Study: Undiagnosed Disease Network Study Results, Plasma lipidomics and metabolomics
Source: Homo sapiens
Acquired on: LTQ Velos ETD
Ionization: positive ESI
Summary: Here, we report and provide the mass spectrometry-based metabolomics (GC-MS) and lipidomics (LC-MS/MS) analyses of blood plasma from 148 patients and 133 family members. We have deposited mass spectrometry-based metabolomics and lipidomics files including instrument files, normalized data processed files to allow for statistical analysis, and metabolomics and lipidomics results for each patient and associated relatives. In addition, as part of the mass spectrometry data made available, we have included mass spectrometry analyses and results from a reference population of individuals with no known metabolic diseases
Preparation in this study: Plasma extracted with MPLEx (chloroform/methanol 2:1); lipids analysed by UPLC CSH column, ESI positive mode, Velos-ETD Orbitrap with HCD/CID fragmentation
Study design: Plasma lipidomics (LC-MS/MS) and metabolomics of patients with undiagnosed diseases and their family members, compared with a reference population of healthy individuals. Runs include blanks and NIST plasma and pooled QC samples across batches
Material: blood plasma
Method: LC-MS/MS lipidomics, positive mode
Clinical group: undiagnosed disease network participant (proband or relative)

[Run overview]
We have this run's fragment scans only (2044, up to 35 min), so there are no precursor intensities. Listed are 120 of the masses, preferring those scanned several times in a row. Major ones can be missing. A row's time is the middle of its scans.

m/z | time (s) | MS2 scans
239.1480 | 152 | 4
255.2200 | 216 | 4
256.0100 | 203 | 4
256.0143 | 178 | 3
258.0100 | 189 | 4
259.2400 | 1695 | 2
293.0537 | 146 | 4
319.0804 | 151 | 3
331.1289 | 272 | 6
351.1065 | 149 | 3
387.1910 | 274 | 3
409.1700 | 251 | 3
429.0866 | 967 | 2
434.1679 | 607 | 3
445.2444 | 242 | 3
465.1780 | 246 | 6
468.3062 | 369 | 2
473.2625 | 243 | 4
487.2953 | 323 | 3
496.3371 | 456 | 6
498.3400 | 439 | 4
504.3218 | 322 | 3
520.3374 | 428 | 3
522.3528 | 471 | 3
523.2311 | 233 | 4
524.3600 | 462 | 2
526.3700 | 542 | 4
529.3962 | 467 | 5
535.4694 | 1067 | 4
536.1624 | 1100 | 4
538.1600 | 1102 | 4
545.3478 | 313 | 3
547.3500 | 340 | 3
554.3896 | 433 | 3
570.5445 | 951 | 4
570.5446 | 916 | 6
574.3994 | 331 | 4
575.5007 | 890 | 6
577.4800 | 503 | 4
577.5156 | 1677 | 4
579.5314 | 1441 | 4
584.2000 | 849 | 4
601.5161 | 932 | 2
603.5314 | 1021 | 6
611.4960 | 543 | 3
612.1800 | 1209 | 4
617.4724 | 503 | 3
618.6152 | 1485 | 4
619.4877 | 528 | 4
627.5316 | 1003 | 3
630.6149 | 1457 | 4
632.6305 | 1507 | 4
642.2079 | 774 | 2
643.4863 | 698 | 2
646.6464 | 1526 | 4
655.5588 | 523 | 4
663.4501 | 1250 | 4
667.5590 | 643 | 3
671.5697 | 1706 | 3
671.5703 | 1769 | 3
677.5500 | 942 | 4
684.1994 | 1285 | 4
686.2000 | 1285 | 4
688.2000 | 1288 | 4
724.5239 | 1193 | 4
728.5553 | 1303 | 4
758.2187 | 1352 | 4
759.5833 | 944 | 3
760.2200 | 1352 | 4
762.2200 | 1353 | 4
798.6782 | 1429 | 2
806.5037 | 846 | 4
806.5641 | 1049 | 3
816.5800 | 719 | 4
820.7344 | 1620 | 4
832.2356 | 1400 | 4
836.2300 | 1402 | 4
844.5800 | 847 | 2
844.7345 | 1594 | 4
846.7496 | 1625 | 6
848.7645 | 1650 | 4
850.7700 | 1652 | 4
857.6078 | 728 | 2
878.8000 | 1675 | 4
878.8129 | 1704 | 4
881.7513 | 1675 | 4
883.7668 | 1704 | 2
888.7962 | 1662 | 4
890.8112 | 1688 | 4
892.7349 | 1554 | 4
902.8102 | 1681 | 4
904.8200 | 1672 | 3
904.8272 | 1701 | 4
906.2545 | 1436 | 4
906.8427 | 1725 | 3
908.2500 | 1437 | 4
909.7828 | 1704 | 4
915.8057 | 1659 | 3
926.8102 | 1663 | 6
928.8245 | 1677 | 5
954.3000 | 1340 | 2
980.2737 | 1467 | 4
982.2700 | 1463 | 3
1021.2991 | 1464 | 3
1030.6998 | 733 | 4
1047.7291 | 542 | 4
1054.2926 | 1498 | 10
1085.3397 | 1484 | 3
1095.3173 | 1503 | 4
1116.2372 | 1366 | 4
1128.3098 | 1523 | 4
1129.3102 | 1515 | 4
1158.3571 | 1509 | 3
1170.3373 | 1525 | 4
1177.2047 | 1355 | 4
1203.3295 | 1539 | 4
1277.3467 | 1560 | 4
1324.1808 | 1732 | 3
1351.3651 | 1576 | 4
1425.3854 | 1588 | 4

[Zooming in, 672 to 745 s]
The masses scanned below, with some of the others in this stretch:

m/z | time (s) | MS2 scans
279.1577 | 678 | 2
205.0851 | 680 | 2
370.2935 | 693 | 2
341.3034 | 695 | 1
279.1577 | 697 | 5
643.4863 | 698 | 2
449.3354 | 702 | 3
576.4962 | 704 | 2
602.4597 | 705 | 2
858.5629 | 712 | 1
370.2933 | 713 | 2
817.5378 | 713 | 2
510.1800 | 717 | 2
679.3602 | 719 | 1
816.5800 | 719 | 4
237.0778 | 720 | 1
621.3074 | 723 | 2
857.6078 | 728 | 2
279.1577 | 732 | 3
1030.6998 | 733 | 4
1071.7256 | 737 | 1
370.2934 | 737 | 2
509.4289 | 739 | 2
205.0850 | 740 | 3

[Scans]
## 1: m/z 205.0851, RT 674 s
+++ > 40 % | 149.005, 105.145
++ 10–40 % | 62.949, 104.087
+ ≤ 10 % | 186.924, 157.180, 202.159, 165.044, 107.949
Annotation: Tentative composition C12H13O3+. This scan alone may not settle the call. Much of the strong signal is not assigned to this ion.

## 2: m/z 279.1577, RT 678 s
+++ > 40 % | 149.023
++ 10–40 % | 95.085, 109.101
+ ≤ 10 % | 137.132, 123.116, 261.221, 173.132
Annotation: C16H23O4+; most likely C16H22O4 as [M+H]+. No structure assigned. Confidence 0.94. Likely class: Benzene and substituted derivatives.
Peaks: 173.132: C13H17+ (loss of C3H6O4) | 149.023: C8H5O3+ (loss of C8H18O) | 137.132: C10H17+ (loss of C6H6O4) | 123.116: C9H15+ (loss of C7H8O4) | 109.101: C8H13+ (loss of C8H10O4) | 95.085: C7H11+ (loss of C9H12O4)

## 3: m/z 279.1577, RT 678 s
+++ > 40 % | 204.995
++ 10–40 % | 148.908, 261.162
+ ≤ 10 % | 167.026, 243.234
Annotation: The ion is C16H23O4+. This scan alone may not settle the call. Much of the strong signal is not assigned to this ion.

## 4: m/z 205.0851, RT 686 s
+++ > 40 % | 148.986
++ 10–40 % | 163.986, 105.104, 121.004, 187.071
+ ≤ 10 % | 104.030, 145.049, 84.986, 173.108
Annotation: Tentative composition C12H13O3+. This scan alone may not settle the call. Much of the strong signal is not assigned to this ion.

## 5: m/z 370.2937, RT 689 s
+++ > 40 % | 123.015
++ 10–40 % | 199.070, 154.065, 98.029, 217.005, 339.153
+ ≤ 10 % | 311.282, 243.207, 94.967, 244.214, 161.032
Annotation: Tentative composition C21H40NO4+. This scan alone may not settle the call.

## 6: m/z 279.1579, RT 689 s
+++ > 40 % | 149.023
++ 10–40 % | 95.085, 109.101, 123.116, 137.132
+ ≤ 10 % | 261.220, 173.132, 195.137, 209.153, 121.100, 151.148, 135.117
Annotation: C16H23O4+; most likely C16H22O4 as [M+H]+. No structure assigned. Confidence 0.99. Likely class: Benzene and substituted derivatives.
Peaks: 209.153: C13H21O2+ (loss of C3H2O2) | 195.137: C12H19O2+ (loss of C4H4O2) | 173.132: C13H17+ (loss of C3H6O4) | 151.148: C11H19+ (loss of C5H4O4) | 149.023: C8H5O3+ (loss of C8H18O) | 137.132: C10H17+ (loss of C6H6O4) | 135.117: C10H15+ (loss of C6H8O4) | 123.116: C9H15+ (loss of C7H8O4) | 121.100: C9H13+ (loss of C7H10O4) | 109.101: C8H13+ (loss of C8H10O4) | 95.085: C7H11+ (loss of C9H12O4)

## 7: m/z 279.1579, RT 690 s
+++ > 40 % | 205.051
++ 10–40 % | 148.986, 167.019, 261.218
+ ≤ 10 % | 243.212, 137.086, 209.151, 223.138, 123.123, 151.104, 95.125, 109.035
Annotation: The ion is C16H23O4+. This scan alone may not settle the call. Much of the strong signal is not assigned to this ion.

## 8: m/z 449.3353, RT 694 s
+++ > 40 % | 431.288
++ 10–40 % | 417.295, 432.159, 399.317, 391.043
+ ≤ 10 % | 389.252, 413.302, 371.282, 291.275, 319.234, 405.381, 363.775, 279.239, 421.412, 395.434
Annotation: Tentative composition C26H45N2O4+. This scan alone may not settle the call. Much of the strong signal is not assigned to this ion.

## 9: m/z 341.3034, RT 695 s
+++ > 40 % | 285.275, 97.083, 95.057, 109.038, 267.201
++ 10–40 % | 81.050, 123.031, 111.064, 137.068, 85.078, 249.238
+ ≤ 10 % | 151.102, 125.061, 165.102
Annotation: Tentative composition C21H41O3+. This scan alone may not settle the call. Much of the strong signal is not assigned to this ion.

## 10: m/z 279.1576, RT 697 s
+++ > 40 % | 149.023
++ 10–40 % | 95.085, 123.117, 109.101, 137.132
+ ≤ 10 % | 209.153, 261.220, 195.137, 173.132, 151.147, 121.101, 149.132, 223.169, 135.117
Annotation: C16H23O4+; most likely C16H22O4 as [M+H]+. No structure assigned. Confidence 0.98. Likely class: Benzene and substituted derivatives.
Peaks: 223.169: C14H23O2+ (loss of C2O2) | 209.153: C13H21O2+ (loss of C3H2O2) | 195.137: C12H19O2+ (loss of C4H4O2) | 173.132: C13H17+ (loss of C3H6O4) | 151.147: C11H19+ (loss of C5H4O4) | 149.132: C11H17+ (loss of C5H6O4) | 149.023: C8H5O3+ (loss of C8H18O) | 137.132: C10H17+ (loss of C6H6O4) | 135.117: C10H15+ (loss of C6H8O4) | 123.117: C9H15+ (loss of C7H8O4) | 121.101: C9H13+ (loss of C7H10O4) | 109.101: C8H13+ (loss of C8H10O4) | 95.085: C7H11+ (loss of C9H12O4)

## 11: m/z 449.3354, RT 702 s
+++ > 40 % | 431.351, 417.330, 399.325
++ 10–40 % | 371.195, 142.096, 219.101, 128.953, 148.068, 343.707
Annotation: Tentative composition C26H45N2O4+. This scan alone may not settle the call.

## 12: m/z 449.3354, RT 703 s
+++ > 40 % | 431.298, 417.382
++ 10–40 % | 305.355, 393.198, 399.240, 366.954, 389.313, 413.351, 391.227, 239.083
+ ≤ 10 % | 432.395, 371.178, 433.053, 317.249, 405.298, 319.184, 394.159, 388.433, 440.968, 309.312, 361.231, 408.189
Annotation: The ion is C26H45N2O4+. This scan alone may not settle the call. Much of the strong signal is not assigned to this ion.

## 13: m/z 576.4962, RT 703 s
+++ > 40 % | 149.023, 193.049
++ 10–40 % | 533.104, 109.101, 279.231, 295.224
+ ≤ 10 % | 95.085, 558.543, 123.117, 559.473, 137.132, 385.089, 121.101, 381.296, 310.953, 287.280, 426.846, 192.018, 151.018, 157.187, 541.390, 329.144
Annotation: Tentative composition C36H66NO4+. Confidence 0.75.
Peaks: 279.231: C18H31O2+ | 193.049: C10H9O4+ | 149.023: C8H5O3+ | 137.132: C10H17+ | 123.117: C9H15+ | 121.101: C9H13+ | 109.101: C8H13+ | 95.085: C7H11+
Possible structures for C36H62O4 [M+NH4]+ (probability): FAHFA 18:2/18:2, CCCCCC=CCC=CCCCCCCCC(=O)OC(C=CCC=CCCCCC)CCCCCCC(=O)O, p=0.06 | CCCCCC=CCC=CCCCCCCCC(=O)OC(CC=CCC=CCCCCCCCC(=O)O)CCC, p=0.04 | none of these, p=0.90

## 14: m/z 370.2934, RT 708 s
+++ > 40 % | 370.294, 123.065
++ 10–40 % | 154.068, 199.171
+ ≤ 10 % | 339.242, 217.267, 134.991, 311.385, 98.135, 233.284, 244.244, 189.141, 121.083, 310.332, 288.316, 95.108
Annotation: Tentative composition C21H40NO4+. This scan alone may not settle the call. Confidence 0.84.
Peaks: 370.294: C21H40NO4+ precursor | 123.065: C4H11O4+

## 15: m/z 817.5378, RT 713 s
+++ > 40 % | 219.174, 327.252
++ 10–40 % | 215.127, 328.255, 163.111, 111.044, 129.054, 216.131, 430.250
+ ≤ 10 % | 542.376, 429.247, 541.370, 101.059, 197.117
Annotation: Small ions: 163.111 C11H15O+, 129.054 C6H9O3+, 111.044 C6H7O2+, 101.059 C5H9O2+.

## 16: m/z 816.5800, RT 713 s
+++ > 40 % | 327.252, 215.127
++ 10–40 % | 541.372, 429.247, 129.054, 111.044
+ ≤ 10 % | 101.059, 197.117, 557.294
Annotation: Small ions: 129.054 C6H9O3+, 111.044 C6H7O2+, 101.059 C5H9O2+.

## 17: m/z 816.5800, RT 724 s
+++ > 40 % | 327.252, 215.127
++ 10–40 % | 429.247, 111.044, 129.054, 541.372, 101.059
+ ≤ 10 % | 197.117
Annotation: Small ions: 129.054 C6H9O3+, 111.044 C6H7O2+, 101.059 C5H9O2+.

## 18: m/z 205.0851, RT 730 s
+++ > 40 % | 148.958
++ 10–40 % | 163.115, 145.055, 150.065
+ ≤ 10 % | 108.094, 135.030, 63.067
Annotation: Tentative composition C12H13O3+. This scan alone may not settle the call. Much of the strong signal is not assigned to this ion.

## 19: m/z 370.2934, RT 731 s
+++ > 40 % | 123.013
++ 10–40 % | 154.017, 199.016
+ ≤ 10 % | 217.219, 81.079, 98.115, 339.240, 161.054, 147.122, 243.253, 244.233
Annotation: Tentative composition C21H40NO4+. This scan alone may not settle the call. Much of the strong signal is not assigned to this ion.

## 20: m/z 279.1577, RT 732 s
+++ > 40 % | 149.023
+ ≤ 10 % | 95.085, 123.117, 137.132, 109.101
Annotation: [M+H]+ of C16H22O4; a weak lead is Dibutyl phthalate, CCCCOC(=O)c1ccccc1C(=O)OCCCC or something close to it. Confidence 0.51. Likely class: Benzene and substituted derivatives.
Peaks: 149.023: C8H5O3+ (loss of C8H18O) | 137.132: C10H17+ (loss of C6H6O4) | 123.117: C9H15+ (loss of C7H8O4) | 109.101: C8H13+ (loss of C8H10O4) | 95.085: C7H11+ (loss of C9H12O4)

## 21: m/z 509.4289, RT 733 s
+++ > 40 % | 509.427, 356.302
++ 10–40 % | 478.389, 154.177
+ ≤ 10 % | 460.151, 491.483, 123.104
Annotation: Precursor loses CH5N to 478.389. Candidate ion formulas, none certain: C30H57N2O4+ 0.41.

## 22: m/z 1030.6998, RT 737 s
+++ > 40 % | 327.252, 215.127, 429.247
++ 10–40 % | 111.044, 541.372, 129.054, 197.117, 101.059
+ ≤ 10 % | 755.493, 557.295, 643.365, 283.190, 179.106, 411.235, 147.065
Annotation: Small ions: 129.054 C6H9O3+, 111.044 C6H7O2+, 101.059 C5H9O2+.

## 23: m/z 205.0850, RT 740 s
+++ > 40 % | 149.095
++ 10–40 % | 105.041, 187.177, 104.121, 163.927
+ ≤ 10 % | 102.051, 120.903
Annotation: Tentative composition C12H13O3+. This scan alone may not settle the call. Confidence 0.70.
Peaks: 149.095: C10H13O+ (loss of C2O2)

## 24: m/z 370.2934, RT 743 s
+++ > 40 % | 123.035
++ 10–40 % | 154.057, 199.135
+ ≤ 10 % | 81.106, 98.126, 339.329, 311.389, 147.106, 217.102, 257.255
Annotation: Tentative composition C21H40NO4+. This scan alone may not settle the call.

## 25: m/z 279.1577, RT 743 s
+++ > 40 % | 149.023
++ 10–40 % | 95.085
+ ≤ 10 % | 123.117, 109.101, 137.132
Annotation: [M+H]+ of C16H22O4; a weak lead is Dibutyl phthalate, CCCCOC(=O)c1ccccc1C(=O)OCCCC or something close to it. Confidence 0.51. Likely class: Benzene and substituted derivatives.
Peaks: 149.023: C8H5O3+ (loss of C8H18O) | 137.132: C10H17+ (loss of C6H6O4) | 123.117: C9H15+ (loss of C7H8O4) | 109.101: C8H13+ (loss of C8H10O4) | 95.085: C7H11+ (loss of C9H12O4)

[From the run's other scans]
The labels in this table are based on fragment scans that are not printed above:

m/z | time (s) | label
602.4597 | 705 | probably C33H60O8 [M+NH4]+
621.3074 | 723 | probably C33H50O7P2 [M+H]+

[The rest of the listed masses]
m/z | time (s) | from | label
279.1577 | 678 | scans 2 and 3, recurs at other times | probably C16H22O4 [M+H]+ (perhaps background, or a peak's tail)
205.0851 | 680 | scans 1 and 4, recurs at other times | tentatively C12H13O3+ (the spectrum may be mixed) (perhaps background, or a peak's tail)
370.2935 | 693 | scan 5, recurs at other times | tentatively C21H40NO4+ (perhaps background, or a peak's tail)
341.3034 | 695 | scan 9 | tentatively C21H41O3+ (the spectrum may be mixed)
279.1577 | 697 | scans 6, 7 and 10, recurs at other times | probably C16H22O4 [M+H]+ (perhaps background, or a peak's tail)
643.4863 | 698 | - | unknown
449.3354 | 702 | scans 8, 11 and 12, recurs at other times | tentatively C26H45N2O4+ (the spectrum may be mixed) (perhaps background, or a peak's tail)
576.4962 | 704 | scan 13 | tentatively C36H66NO4+
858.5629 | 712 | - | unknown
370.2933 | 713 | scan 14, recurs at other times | tentatively C21H40NO4+ (perhaps background, or a peak's tail)
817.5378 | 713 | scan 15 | unknown
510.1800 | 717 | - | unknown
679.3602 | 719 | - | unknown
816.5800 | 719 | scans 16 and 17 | unknown
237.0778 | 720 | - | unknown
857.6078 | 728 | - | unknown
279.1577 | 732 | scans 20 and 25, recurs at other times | tentatively Dibutyl phthalate or an isomer, C16H22O4 [M+H]+, usually a lab contaminant (perhaps background, or a peak's tail)
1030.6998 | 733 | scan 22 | unknown
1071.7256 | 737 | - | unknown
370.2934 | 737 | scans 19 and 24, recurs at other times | tentatively C21H40NO4+ (the spectrum may be mixed) (perhaps background, or a peak's tail)
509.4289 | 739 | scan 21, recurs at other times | unknown (perhaps background, or a peak's tail)
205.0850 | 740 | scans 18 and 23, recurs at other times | tentatively C12H13O3+ (the spectrum may be mixed) (perhaps background, or a peak's tail)